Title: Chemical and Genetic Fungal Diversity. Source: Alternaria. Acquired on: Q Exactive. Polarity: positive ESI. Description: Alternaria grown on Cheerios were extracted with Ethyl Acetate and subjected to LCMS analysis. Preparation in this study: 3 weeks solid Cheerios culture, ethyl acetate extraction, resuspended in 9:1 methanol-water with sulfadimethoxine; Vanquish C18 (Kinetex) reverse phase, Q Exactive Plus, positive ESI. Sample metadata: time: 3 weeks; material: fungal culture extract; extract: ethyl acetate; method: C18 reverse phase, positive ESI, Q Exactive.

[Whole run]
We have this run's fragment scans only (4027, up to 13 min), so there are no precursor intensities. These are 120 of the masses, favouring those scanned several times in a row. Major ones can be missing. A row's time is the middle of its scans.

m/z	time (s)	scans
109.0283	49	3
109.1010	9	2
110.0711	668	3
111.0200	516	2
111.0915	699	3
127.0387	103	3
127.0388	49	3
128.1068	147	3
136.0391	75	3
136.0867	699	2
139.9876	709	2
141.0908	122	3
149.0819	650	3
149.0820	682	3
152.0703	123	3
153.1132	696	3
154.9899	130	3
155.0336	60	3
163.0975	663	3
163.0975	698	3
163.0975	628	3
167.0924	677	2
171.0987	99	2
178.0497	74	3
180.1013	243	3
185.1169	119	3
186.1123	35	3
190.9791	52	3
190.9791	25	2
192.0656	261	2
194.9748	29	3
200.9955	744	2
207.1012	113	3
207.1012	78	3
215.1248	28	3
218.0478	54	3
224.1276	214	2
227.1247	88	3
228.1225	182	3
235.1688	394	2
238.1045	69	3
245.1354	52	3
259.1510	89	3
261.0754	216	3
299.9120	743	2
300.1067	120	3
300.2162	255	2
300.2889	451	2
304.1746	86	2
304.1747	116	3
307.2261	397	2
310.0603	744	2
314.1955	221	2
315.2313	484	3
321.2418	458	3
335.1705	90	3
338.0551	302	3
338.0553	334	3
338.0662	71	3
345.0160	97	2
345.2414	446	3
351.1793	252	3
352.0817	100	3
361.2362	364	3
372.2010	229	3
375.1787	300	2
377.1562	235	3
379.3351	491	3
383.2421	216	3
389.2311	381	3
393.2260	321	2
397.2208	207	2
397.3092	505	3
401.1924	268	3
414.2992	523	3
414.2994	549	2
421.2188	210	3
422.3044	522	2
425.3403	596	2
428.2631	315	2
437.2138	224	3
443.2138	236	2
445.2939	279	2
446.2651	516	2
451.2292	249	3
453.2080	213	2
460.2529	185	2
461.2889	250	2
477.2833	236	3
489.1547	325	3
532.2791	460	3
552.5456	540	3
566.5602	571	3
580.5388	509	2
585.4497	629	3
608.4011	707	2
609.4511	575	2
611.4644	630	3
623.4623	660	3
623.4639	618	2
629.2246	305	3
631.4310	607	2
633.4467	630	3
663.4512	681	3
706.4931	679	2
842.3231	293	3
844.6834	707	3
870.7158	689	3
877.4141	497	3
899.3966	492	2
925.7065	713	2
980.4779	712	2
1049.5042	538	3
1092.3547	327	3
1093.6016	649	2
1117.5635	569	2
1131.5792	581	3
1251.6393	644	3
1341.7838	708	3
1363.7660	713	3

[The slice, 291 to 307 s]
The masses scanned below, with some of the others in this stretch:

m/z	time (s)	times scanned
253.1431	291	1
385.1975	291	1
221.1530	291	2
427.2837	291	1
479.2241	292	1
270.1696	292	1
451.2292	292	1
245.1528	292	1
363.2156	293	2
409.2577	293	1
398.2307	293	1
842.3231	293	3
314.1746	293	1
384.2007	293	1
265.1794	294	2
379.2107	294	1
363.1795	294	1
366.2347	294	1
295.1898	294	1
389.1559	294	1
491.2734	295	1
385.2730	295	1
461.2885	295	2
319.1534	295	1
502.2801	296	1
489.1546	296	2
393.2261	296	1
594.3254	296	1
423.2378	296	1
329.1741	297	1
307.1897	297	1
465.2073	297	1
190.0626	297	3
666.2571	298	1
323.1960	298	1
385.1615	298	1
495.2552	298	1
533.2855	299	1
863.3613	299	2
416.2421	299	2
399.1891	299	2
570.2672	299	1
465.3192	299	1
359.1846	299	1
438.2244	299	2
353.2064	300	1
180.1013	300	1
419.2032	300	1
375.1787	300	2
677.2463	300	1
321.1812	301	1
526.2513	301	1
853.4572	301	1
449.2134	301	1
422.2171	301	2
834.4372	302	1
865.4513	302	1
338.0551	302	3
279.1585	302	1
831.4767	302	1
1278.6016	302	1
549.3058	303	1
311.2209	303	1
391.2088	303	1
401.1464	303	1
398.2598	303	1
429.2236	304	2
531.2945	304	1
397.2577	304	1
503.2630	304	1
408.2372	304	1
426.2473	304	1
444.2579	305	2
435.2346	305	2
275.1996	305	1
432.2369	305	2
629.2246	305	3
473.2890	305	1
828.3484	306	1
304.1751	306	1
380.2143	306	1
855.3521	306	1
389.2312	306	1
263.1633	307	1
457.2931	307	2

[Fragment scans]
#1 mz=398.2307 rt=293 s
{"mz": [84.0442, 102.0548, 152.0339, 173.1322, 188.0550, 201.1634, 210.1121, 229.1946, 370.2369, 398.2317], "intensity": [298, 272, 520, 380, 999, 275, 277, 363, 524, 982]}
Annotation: Ion C24H32NO4+, likely [M+H]+ of C24H31NO4; structure open. Estimated probability 0.91.
Ranked candidates for C24H31NO4 [M+H]+: Altercrasin E, CC=CC1C=C2C=CC3CC(C)CCC3C2(C)C(=O)C12C(=O)NC(C(C)O)C2=O: 0.15; CC=CC=CC1C=CC2CC(C)C=CC2C1(C)C(O)=C1C(=O)NC(C(C)O)C1=O (in silico): 0.10; something else: 0.75
Assigned peaks: 84.0442 C4H6NO+; 102.0548 C4H8NO2+; 152.0339 C7H6NO3+; 173.1322 C13H17+; 201.1634 C15H21+; 210.1121 C11H16NO3+; 229.1946 C17H25+; 370.2369 C23H32NO3+ loss of CO; 398.2317 C24H32NO4+ (precursor)

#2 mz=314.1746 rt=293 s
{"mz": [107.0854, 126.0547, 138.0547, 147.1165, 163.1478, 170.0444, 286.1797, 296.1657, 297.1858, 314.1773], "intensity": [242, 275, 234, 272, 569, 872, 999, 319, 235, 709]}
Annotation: Precursor loses CO to 286.1797. Small ions: 163.1478 C12H19+, 147.1165 C11H15+, 138.0547 C7H8NO2+, 126.0547 C6H8NO2+, 107.0854 C8H11+.

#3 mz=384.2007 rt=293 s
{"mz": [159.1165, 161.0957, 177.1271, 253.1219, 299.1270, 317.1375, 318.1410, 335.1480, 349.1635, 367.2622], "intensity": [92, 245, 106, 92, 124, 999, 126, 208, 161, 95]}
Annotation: Ion formula probably C19H30NO7+. This scan alone may not settle the call. Estimated probability 0.82.
Assigned peaks: 159.1165 C12H15+; 161.0957 C11H13O+; 177.1271 C12H17O+; 253.1219 C17H17O2+; 299.1270 C18H19O4+; 317.1375 C18H21O5+; 335.1480 C18H23O6+; 349.1635 C19H25O6+ loss of H2O + NH3

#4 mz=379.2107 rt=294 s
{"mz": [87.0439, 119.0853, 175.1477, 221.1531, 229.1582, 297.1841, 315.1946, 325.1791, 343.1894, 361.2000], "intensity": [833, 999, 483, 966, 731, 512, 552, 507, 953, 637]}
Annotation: The ion is C21H31O6+. Estimated probability 1.00.
Ranked candidates for C21H30O6 [M+H]+: Tricycloalterfurene F, CC(=CC1CC2(C)OC3=C(CC2O1)C(=O)C(O)CC3)CCCC(C)C(=O)O: 0.07; Tricycloalterfurene E, CC(=CC1CC2(C)OC3=C(CC2O1)C(=O)CCC3O)CCCC(C)C(=O)O: 0.03; something else: 0.90
Assigned peaks: 87.0439 C4H7O2+; 119.0853 C9H11+; 175.1477 C13H19+; 221.1531 C14H21O2+; 229.1582 C16H21O+; 297.1841 C20H25O2+; 315.1946 C20H27O3+ loss of CH2O2 + H2O; 325.1791 C21H25O3+ loss of 3 H2O; 343.1894 C21H27O4+ loss of 2 H2O; 361.2000 C21H29O5+ loss of H2O

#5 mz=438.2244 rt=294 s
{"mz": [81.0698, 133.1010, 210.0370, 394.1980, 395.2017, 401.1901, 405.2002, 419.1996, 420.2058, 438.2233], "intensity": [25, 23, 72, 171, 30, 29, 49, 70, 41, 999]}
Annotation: Ion C24H33NNaO5+, likely [M+Na]+ of C24H33NO5; structure open. Estimated probability 0.91.
Assigned peaks: 81.0698 C6H9+; 133.1010 C10H13+; 210.0370 C7H9NNaO5+; 394.1980 C22H29NNaO4+ loss of C2H4O; 438.2233 C24H33NNaO5+ (precursor)

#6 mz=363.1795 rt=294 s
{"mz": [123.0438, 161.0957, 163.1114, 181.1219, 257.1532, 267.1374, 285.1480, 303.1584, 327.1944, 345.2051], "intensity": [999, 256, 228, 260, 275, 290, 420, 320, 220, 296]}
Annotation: Ion C20H27O6+, likely [M+H]+ of C20H26O6; structure open. Estimated probability 0.95.
Assigned peaks: 123.0438 C7H7O2+; 161.0957 C11H13O+; 163.1114 C11H15O+; 181.1219 C11H17O2+; 257.1532 C17H21O2+; 267.1374 C18H19O2+; 285.1480 C18H21O3+ loss of C2H6O3; 303.1584 C18H23O4+ loss of C2H4O2

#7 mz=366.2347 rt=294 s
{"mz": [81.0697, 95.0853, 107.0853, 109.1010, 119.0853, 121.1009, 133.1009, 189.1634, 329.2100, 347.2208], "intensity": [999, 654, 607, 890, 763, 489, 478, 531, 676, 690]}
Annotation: Ion C21H33O5+, likely [M+H]+ of C21H32O5; structure open. What was isolated is the M+1 isotope of that ion. Estimated probability 0.79.

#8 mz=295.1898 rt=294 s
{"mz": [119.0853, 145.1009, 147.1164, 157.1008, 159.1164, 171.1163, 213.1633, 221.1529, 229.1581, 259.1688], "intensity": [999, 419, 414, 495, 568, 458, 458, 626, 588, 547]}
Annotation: Ion C17H27O4+, likely [M+H]+ of C17H26O4; structure open. Estimated probability 0.84.
Assigned peaks: 119.0853 C9H11+; 145.1009 C11H13+; 147.1164 C11H15+; 157.1008 C12H13+; 159.1164 C12H15+; 213.1633 C16H21+; 221.1529 C14H21O2+ loss of C3H6O2; 229.1581 C16H21O+; 259.1688 C17H23O2+ loss of 2 H2O

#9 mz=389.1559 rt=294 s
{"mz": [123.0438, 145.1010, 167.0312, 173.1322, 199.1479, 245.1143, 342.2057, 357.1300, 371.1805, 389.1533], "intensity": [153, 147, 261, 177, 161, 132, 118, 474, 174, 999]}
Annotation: Precursor loses CH4O to 357.1300. Small ions: 173.1322 C13H17+, 145.1010 C11H13+, 123.0438 C7H7O2+.

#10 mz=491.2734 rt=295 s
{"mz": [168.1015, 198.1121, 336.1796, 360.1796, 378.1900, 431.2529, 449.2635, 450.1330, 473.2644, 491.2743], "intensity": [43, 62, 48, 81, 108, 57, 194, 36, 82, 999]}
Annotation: Ion formula probably C26H39N2O7+. Estimated probability 0.58.
Assigned peaks: 168.1015 C9H14NO2+; 198.1121 C10H16NO3+; 336.1796 C18H26NO5+; 360.1796 C20H26NO5+; 378.1900 C20H28NO6+; 431.2529 C24H35N2O5+ loss of C2H4O2; 449.2635 C24H37N2O6+ loss of C2H2O; 473.2644 C26H37N2O6+ loss of H2O; 491.2743 C26H39N2O7+ (precursor)

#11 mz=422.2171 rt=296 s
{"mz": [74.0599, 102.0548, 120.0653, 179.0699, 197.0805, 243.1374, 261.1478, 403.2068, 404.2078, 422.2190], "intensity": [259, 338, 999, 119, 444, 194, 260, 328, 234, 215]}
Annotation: Ion formula probably C22H32NO7+. Estimated probability 0.85.
Assigned peaks: 74.0599 C3H8NO+; 102.0548 C4H8NO2+; 120.0653 C4H10NO3+; 179.0699 C10H11O3+; 197.0805 C10H13O4+; 243.1374 C16H19O2+; 261.1478 C16H21O3+; 422.2190 C22H32NO7+ (precursor)

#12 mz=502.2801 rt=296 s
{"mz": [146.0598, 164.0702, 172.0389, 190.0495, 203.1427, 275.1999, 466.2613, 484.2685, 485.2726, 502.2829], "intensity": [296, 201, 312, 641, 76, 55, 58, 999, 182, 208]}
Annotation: Ion C28H40NO7+, likely [M+H]+ of C28H39NO7; structure open. Estimated probability 0.88.
Assigned peaks: 146.0598 C9H8NO+; 164.0702 C9H10NO2+; 172.0389 C10H6NO2+; 190.0495 C10H8NO3+; 203.1427 C14H19O+; 275.1999 C18H27O2+; 484.2685 C28H38NO6+ loss of H2O; 502.2829 C28H40NO7+ (precursor)

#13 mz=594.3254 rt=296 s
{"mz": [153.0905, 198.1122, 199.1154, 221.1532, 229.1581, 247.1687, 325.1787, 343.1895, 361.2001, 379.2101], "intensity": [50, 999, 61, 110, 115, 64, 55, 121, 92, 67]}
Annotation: Candidate ion formulas, none certain: C31H48NO10+, score 0.80. Assuming C31H48NO10+: peaks explained: 379.2101 C21H31O6+, 361.2001 C21H29O5+, 343.1895 C21H27O4+, 325.1787 C21H25O3+, 247.1687 C16H23O2+, 229.1581 C16H21O+, 221.1532 C14H21O2+, 198.1122 C10H16NO3+, 153.0905 C9H13O2+.

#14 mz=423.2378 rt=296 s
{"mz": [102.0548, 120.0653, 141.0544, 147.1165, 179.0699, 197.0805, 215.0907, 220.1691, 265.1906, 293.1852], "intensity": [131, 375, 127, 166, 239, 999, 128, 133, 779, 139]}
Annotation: Ion formula probably C23H35O7+. Another ion of the same compound would help confirm this. Estimated probability 0.58.
Assigned peaks: 141.0544 C7H9O3+; 147.1165 C11H15+; 179.0699 C10H11O3+; 197.0805 C10H13O4+; 215.0907 C10H15O5+

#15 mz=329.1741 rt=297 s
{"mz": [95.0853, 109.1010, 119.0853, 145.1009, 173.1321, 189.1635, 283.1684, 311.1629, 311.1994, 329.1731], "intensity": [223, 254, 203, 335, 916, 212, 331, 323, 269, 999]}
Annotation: The ion is C20H25O4+. Estimated probability 0.99.
Assigned peaks: 95.0853 C7H11+; 109.1010 C8H13+; 119.0853 C9H11+; 145.1009 C11H13+; 173.1321 C13H17+; 189.1635 C14H21+; 283.1684 C19H23O2+ loss of CH2O2; 311.1629 C20H23O3+ loss of H2O; 329.1731 C20H25O4+ (precursor)

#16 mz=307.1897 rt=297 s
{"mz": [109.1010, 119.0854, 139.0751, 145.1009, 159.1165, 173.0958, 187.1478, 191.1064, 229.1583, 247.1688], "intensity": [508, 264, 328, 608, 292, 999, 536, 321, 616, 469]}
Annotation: The ion is C18H27O4+. Estimated probability 1.00.
Assigned peaks: 109.1010 C8H13+; 119.0854 C9H11+; 139.0751 C8H11O2+; 145.1009 C11H13+; 159.1165 C12H15+; 173.0958 C12H13O+; 187.1478 C14H19+; 191.1064 C12H15O2+; 229.1583 C16H21O+ loss of C2H6O3; 247.1688 C16H23O2+ loss of C2H4O2

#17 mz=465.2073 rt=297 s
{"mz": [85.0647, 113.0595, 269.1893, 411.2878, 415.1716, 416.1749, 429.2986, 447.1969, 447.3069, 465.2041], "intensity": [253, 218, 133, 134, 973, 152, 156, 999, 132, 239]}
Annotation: Precursor loses H2O to 447.1969. Candidate ion formulas, none certain: C22H34NaO9+, score 0.68. Top candidate: [M+Na]+ of C22H34O9. Assuming C22H34NaO9+: assigned ions: 447.1969 C22H32NaO8+, 269.1893 C19H25O+, 113.0595 C6H9O2+, 85.0647 C5H9O+.

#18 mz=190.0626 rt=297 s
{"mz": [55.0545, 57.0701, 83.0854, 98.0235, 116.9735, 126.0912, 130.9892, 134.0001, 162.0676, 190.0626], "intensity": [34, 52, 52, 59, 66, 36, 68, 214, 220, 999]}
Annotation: Ion C8H13ClNO2+, likely [M+H]+ of C8H12ClNO2; structure open. Estimated probability 0.77.
Assigned peaks: 55.0545 C4H7+; 57.0701 C4H9+; 83.0854 C6H11+; 98.0235 C4H4NO2+ loss of C4H9Cl; 116.9735 C4H2ClO2+ loss of C4H11N; 126.0912 C7H12NO+ loss of CHClO; 130.9892 C5H4ClO2+ loss of C3H9N; 134.0001 C4H5ClNO2+ loss of C4H8; 162.0676 C7H13ClNO+ loss of CO; 190.0626 C8H13ClNO2+ (precursor)

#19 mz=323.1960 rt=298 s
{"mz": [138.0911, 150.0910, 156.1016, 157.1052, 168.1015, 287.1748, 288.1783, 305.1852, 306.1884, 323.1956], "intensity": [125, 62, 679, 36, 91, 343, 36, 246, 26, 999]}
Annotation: Ion formula probably C17H27N2O4+. Estimated probability 0.82.
Assigned peaks: 138.0911 C8H12NO+; 150.0910 C9H12NO+; 156.1016 C8H14NO2+; 168.1015 C9H14NO2+; 287.1748 C17H23N2O2+ loss of 2 H2O; 305.1852 C17H25N2O3+ loss of H2O; 323.1956 C17H27N2O4+ (precursor)

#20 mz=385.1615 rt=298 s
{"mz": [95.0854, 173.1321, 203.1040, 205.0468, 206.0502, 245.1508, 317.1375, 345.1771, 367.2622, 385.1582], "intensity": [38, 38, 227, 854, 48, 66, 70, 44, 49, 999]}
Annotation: Appears at about the same time as scan 6, and together they fit one molecule, C20H26O6, as [M+H]+ there and [M+Na]+ here. From this scan alone: Unassigned.

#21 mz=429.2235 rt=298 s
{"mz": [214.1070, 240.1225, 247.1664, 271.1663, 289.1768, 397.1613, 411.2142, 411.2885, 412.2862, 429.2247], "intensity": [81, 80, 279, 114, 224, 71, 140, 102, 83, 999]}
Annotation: Ion C23H34NaO6+, likely [M+Na]+ of C23H34O6; structure open. Estimated probability 0.88.
Assigned peaks: 247.1664 C14H24NaO2+; 271.1663 C16H24NaO2+; 289.1768 C16H26NaO3+; 411.2142 C23H32NaO5+ loss of H2O; 429.2247 C23H34NaO6+ (precursor)

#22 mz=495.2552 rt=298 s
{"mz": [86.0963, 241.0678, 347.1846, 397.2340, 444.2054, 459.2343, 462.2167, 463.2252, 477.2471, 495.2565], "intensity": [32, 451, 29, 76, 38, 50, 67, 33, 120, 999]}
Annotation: Precursor loses 2 H2O to 459.2343. Small ions: 86.0963 C5H12N+.

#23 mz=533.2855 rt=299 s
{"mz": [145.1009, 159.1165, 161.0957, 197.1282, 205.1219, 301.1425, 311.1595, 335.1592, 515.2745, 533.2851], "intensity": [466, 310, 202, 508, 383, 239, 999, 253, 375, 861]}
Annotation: Precursor loses H2O to 515.2745. Candidate ion formulas, none certain: C28H41N2O8+, score 0.52. Top candidate: [M+H]+ of C28H40N2O8. Assuming C28H41N2O8+: fragment formulas: 515.2745 C28H39N2O7+, 335.1592 C17H23N2O5+, 311.1595 C15H23N2O5+, 301.1425 C18H21O4+, 205.1219 C13H17O2+, 197.1282 C10H17N2O2+, 161.0957 C11H13O+, 159.1165 C12H15+, 145.1009 C11H13+.

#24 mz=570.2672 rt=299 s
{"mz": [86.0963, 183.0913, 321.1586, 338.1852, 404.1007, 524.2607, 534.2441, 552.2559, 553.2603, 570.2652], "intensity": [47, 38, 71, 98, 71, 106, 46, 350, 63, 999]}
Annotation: Precursor loses H2O to 552.2559, CH2O2 to 524.2607. Small ions: 86.0963 C5H12N+.

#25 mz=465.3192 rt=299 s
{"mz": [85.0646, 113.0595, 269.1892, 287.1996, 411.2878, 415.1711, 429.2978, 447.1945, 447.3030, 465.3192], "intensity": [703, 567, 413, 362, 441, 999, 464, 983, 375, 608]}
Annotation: Ion C27H45O6+, likely [M+H]+ of C27H44O6; structure open. Estimated probability 0.78.
Assigned peaks: 85.0646 C5H9O+; 113.0595 C6H9O2+; 287.1996 C19H27O2+; 411.2878 C27H39O3+ loss of 3 H2O; 429.2978 C27H41O4+ loss of 2 H2O; 465.3192 C27H45O6+ (precursor)

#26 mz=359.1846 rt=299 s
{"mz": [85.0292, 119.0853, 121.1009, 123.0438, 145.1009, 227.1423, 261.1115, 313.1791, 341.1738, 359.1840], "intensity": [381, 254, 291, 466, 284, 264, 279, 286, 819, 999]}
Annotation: The ion is C21H27O5+. Estimated probability 1.00.
Assigned peaks: 85.0292 C4H5O2+; 119.0853 C9H11+; 123.0438 C7H7O2+; 145.1009 C11H13+; 227.1423 C16H19O+; 261.1115 C15H17O4+ loss of C6H10O; 313.1791 C20H25O3+ loss of CH2O2; 341.1738 C21H25O4+ loss of H2O; 359.1840 C21H27O5+ (precursor)

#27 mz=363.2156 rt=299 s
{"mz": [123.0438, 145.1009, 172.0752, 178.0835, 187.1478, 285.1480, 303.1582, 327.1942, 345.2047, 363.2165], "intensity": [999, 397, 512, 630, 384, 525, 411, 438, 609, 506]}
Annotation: The ion is C21H31O5+. Estimated probability 1.00.
Assigned peaks: 123.0438 C7H7O2+; 145.1009 C11H13+; 187.1478 C14H19+; 285.1480 C18H21O3+; 303.1582 C18H23O4+ loss of C3H8O; 327.1942 C21H27O3+ loss of 2 H2O; 345.2047 C21H29O4+ loss of H2O; 363.2165 C21H31O5+ (precursor)

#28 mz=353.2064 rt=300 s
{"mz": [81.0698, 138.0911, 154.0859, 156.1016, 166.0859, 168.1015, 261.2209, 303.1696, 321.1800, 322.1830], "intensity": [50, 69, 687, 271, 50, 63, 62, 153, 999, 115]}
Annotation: Ion formula probably C18H29N2O5+. Estimated probability 0.76.
Assigned peaks: 81.0698 C6H9+; 138.0911 C8H12NO+; 154.0859 C8H12NO2+; 156.1016 C8H14NO2+; 166.0859 C9H12NO2+; 168.1015 C9H14NO2+; 303.1696 C17H23N2O3+; 321.1800 C17H25N2O4+ loss of CH4O

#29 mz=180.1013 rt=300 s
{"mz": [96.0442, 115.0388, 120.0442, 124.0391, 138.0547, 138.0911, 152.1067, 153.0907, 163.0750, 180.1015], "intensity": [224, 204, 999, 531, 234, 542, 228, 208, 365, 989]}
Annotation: Ion formula probably C10H14NO2+. Estimated probability 0.87.
Assigned peaks: 96.0442 C5H6NO+ loss of C5H8O; 120.0442 C7H6NO+ loss of C3H8O; 124.0391 C6H6NO2+ loss of C4H8; 138.0547 C7H8NO2+ loss of C3H6; 138.0911 C8H12NO+ loss of C2H2O; 152.1067 C9H14NO+ loss of CO; 153.0907 C9H13O2+ loss of HCN; 163.0750 C10H11O2+ loss of NH3; 180.1015 C10H14NO2+ (precursor)

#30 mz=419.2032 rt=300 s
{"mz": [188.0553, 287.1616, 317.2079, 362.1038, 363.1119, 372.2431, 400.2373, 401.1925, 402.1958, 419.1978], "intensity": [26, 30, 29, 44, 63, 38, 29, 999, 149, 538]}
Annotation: Precursor loses H2O to 401.1925.

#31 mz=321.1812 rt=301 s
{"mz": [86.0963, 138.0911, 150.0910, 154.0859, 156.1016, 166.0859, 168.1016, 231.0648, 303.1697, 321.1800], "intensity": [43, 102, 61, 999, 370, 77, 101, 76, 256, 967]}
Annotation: Precursor loses H2O to 303.1697. Candidate ion formulas, none certain: C17H25N2O4+, score 0.68. Top candidate: [M+H]+ of C17H24N2O4. Assuming C17H25N2O4+: assigned ions: 303.1697 C17H23N2O3+, 168.1016 C9H14NO2+, 166.0859 C9H12NO2+, 156.1016 C8H14NO2+, 154.0859 C8H12NO2+, 150.0910 C9H12NO+, 138.0911 C8H12NO+, 86.0963 C5H12N+.

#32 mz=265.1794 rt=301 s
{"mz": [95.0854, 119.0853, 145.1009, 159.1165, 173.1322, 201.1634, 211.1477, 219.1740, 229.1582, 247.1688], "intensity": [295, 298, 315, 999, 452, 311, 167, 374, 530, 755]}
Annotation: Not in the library, but it fragments like Damsin (C=C1C(=O)OC2C1CCC(C)C1CCC(=O)C12C) offset by +16.0313 = +CH4. Likely C16H24O3, observed as [M+H]+. The scaffold is a hypothesis.
Assigned peaks: 95.0854 C7H11+; 119.0853 C9H11+; 145.1009 C11H13+; 159.1165 C12H15+; 173.1322 C13H17+ loss of C3H8O3; 201.1634 C15H21+ loss of CH2O2 + H2O; 211.1477 C16H19+ loss of 3 H2O; 219.1740 C15H23O+ loss of CH2O2; 229.1582 C16H21O+ loss of 2 H2O; 247.1688 C16H23O2+ loss of H2O

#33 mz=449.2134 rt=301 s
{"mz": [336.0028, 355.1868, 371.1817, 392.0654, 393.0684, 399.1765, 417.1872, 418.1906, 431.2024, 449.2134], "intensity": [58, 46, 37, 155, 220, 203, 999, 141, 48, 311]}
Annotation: Ion C22H34NaO8+, likely [M+Na]+ of C22H34O8; structure open. Estimated probability 0.99.
Assigned peaks: 355.1868 C20H28NaO4+ loss of C2H6O4; 417.1872 C21H30NaO7+ loss of CH4O; 431.2024 C22H32NaO7+ loss of H2O; 449.2134 C22H34NaO8+ (precursor)

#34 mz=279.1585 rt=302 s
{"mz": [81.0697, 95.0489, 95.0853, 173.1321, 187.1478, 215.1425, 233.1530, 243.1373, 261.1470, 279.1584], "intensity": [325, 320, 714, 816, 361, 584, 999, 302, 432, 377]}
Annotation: The ion is C16H23O4+. Estimated probability 1.00.
Assigned peaks: 81.0697 C6H9+; 95.0489 C6H7O+; 95.0853 C7H11+; 173.1321 C13H17+; 187.1478 C14H19+ loss of C2H4O4; 215.1425 C15H19O+ loss of CH2O2 + H2O; 233.1530 C15H21O2+ loss of CH2O2; 243.1373 C16H19O2+ loss of 2 H2O; 279.1584 C16H23O4+ (precursor)

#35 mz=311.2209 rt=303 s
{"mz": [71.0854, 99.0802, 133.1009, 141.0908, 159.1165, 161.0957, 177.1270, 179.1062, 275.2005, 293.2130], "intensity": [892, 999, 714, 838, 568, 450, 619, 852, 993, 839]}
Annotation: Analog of FA 18:2;O; mass difference +13.9793, +O -H2. Formula C18H30O4, [M+H]+. The link is tentative.
Assigned peaks: 71.0854 C5H11+; 99.0802 C6H11O+; 133.1009 C10H13+; 141.0908 C8H13O2+; 161.0957 C11H13O+; 177.1270 C12H17O+; 179.1062 C11H15O2+; 275.2005 C18H27O2+ loss of 2 H2O

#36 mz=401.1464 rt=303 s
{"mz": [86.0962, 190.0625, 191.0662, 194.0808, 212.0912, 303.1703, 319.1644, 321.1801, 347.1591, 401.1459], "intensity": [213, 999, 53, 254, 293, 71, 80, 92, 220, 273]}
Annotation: Small ions: 86.0962 C5H12N+. Often a marker: 86.0962 (leucine or isoleucine immonium); isomers are possible. Candidate ion formulas, none certain: C18H26ClN2O6+, score 0.18.

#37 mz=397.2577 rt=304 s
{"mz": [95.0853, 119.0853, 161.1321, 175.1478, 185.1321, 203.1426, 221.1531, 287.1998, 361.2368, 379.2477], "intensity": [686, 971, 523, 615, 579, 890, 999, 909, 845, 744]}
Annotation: The ion is C22H37O6+. Estimated probability 0.95.
Assigned peaks: 95.0853 C7H11+; 119.0853 C9H11+; 161.1321 C12H17+; 175.1478 C13H19+; 185.1321 C14H17+; 203.1426 C14H19O+; 221.1531 C14H21O2+; 287.1998 C19H27O2+; 361.2368 C22H33O4+ loss of 2 H2O; 379.2477 C22H35O5+ loss of H2O

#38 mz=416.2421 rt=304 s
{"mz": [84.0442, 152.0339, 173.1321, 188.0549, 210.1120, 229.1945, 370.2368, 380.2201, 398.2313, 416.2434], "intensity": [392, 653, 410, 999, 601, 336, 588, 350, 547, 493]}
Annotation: The ion is C24H34NO5+. Estimated probability 1.00.
Assigned peaks: 84.0442 C4H6NO+; 152.0339 C7H6NO3+; 173.1321 C13H17+; 188.0549 C7H10NO5+; 210.1120 C11H16NO3+; 229.1945 C17H25+; 370.2368 C23H32NO3+ loss of CH2O2; 380.2201 C24H30NO3+ loss of 2 H2O; 398.2313 C24H32NO4+ loss of H2O; 416.2434 C24H34NO5+ (precursor)

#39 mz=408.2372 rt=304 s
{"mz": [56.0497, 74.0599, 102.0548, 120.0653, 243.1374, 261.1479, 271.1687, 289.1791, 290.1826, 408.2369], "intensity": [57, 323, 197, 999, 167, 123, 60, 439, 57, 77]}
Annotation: Ion C22H34NO6+, likely [M+H]+ of C22H33NO6; structure open. Estimated probability 0.94.
Assigned peaks: 56.0497 C3H6N+; 74.0599 C3H8NO+; 102.0548 C4H8NO2+; 120.0653 C4H10NO3+; 243.1374 C16H19O2+; 261.1479 C16H21O3+; 271.1687 C18H23O2+; 289.1791 C18H25O3+; 408.2369 C22H34NO6+ (precursor)

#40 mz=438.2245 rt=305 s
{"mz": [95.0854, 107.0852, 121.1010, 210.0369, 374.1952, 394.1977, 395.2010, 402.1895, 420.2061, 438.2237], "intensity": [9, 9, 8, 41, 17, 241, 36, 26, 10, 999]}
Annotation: Ion C24H33NNaO5+, likely [M+Na]+ of C24H33NO5; structure open. Estimated probability 0.92.
Assigned peaks: 210.0369 C7H9NNaO5+; 374.1952 C21H28NO5+ loss of C3H5Na; 394.1977 C22H29NNaO4+ loss of C2H4O; 438.2237 C24H33NNaO5+ (precursor)

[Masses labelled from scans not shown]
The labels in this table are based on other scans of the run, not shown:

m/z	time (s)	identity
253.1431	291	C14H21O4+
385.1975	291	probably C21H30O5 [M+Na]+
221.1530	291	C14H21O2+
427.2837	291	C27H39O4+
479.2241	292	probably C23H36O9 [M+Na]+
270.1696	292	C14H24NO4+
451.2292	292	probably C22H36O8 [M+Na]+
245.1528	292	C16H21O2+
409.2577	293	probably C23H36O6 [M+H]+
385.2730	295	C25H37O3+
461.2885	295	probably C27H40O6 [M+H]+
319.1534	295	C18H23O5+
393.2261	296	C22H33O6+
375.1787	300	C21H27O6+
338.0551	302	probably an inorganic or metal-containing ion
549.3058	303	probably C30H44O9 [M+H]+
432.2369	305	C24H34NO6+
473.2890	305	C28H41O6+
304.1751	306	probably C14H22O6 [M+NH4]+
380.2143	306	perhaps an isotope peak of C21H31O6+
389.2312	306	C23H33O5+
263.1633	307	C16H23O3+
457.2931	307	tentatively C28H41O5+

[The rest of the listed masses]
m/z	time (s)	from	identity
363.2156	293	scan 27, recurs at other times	C21H31O5+ (perhaps background, or a peak's tail)
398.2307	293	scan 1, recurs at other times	probably C24H31NO4 [M+H]+ (perhaps background, or a peak's tail)
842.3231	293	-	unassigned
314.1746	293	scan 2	unassigned
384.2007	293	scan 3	tentatively C19H30NO7+
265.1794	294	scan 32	probably C16H24O3 [M+H]+
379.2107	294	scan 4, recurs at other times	C21H31O6+ (perhaps background, or a peak's tail)
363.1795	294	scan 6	probably C20H26O6 [M+H]+
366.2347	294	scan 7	perhaps an isotope peak of C21H33O5+
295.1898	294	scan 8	probably C17H26O4 [M+H]+
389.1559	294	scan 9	unassigned
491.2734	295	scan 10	tentatively C26H39N2O7+
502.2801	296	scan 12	probably C28H39NO7 [M+H]+
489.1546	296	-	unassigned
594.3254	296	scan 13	unassigned
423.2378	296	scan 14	tentatively C23H35O7+
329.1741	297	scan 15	C20H25O4+
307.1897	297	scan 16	C18H27O4+
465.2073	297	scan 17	unassigned
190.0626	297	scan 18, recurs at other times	probably C8H12ClNO2 [M+H]+ (perhaps background, or a peak's tail)
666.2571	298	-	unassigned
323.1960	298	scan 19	tentatively C17H27N2O4+
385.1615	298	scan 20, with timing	probably [M+Na]+ of the molecule that gives 363.1795 (C20H26O6)
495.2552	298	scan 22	unassigned
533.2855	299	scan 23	unassigned
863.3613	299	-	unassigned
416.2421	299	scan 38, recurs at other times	C24H34NO5+ (perhaps background, or a peak's tail)
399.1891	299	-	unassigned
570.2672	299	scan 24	unassigned
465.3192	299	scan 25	probably C27H44O6 [M+H]+
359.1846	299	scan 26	C21H27O5+
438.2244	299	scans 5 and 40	probably C24H33NO5 [M+Na]+
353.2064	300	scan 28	tentatively C18H29N2O5+
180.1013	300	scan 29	tentatively C10H14NO2+
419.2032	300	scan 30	unassigned
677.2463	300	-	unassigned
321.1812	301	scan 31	unassigned
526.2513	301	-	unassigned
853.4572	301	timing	probably [2M+Na]+ of the molecule that gives 438.2244 (C24H33NO5)
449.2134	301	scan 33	probably C22H34O8 [M+Na]+
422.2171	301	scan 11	tentatively C22H32NO7+
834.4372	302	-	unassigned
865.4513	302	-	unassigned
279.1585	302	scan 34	C16H23O4+
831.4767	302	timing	probably [2M+H]+ of the molecule that gives 438.2244 (C24H33NO5)
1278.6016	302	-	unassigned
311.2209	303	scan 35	probably C18H30O4 [M+H]+
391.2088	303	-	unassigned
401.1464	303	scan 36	unassigned
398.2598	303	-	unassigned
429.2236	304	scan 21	probably C23H34O6 [M+Na]+
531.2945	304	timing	probably [M+H-H2O]+ of the molecule that gives 549.3058 (C30H44O9)
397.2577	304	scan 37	C22H37O6+
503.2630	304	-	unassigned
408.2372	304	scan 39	probably C22H33NO6 [M+H]+
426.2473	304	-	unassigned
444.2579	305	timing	probably [M+NH4]+ of the molecule that gives 449.2134 (C22H34O8)
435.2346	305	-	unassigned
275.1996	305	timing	probably [M+H-2H2O]+ of the molecule that gives 311.2209 (C18H30O4)
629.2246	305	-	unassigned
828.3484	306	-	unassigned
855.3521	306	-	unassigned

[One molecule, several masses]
- At 294 s, 2 masses probably come from one molecule, C20H26O6: 363.1795 [M+H]+ and 385.1615 [M+Na]+.
- At 299 s, 3 masses probably come from one molecule, C24H33NO5: 438.2244 [M+Na]+, 831.4767 [2M+H]+ and 853.4572 [2M+Na]+.
- At 301 s, 2 masses probably come from one molecule, C22H34O8: 449.2134 [M+Na]+ and 444.2579 [M+NH4]+.
- At 303 s, 2 masses probably come from one molecule, C30H44O9: 549.3058 [M+H]+ and 531.2945 [M+H-H2O]+.
- At 303 s, 2 masses probably come from one molecule, C18H30O4: 311.2209 [M+H]+ and 275.1996 [M+H-2H2O]+.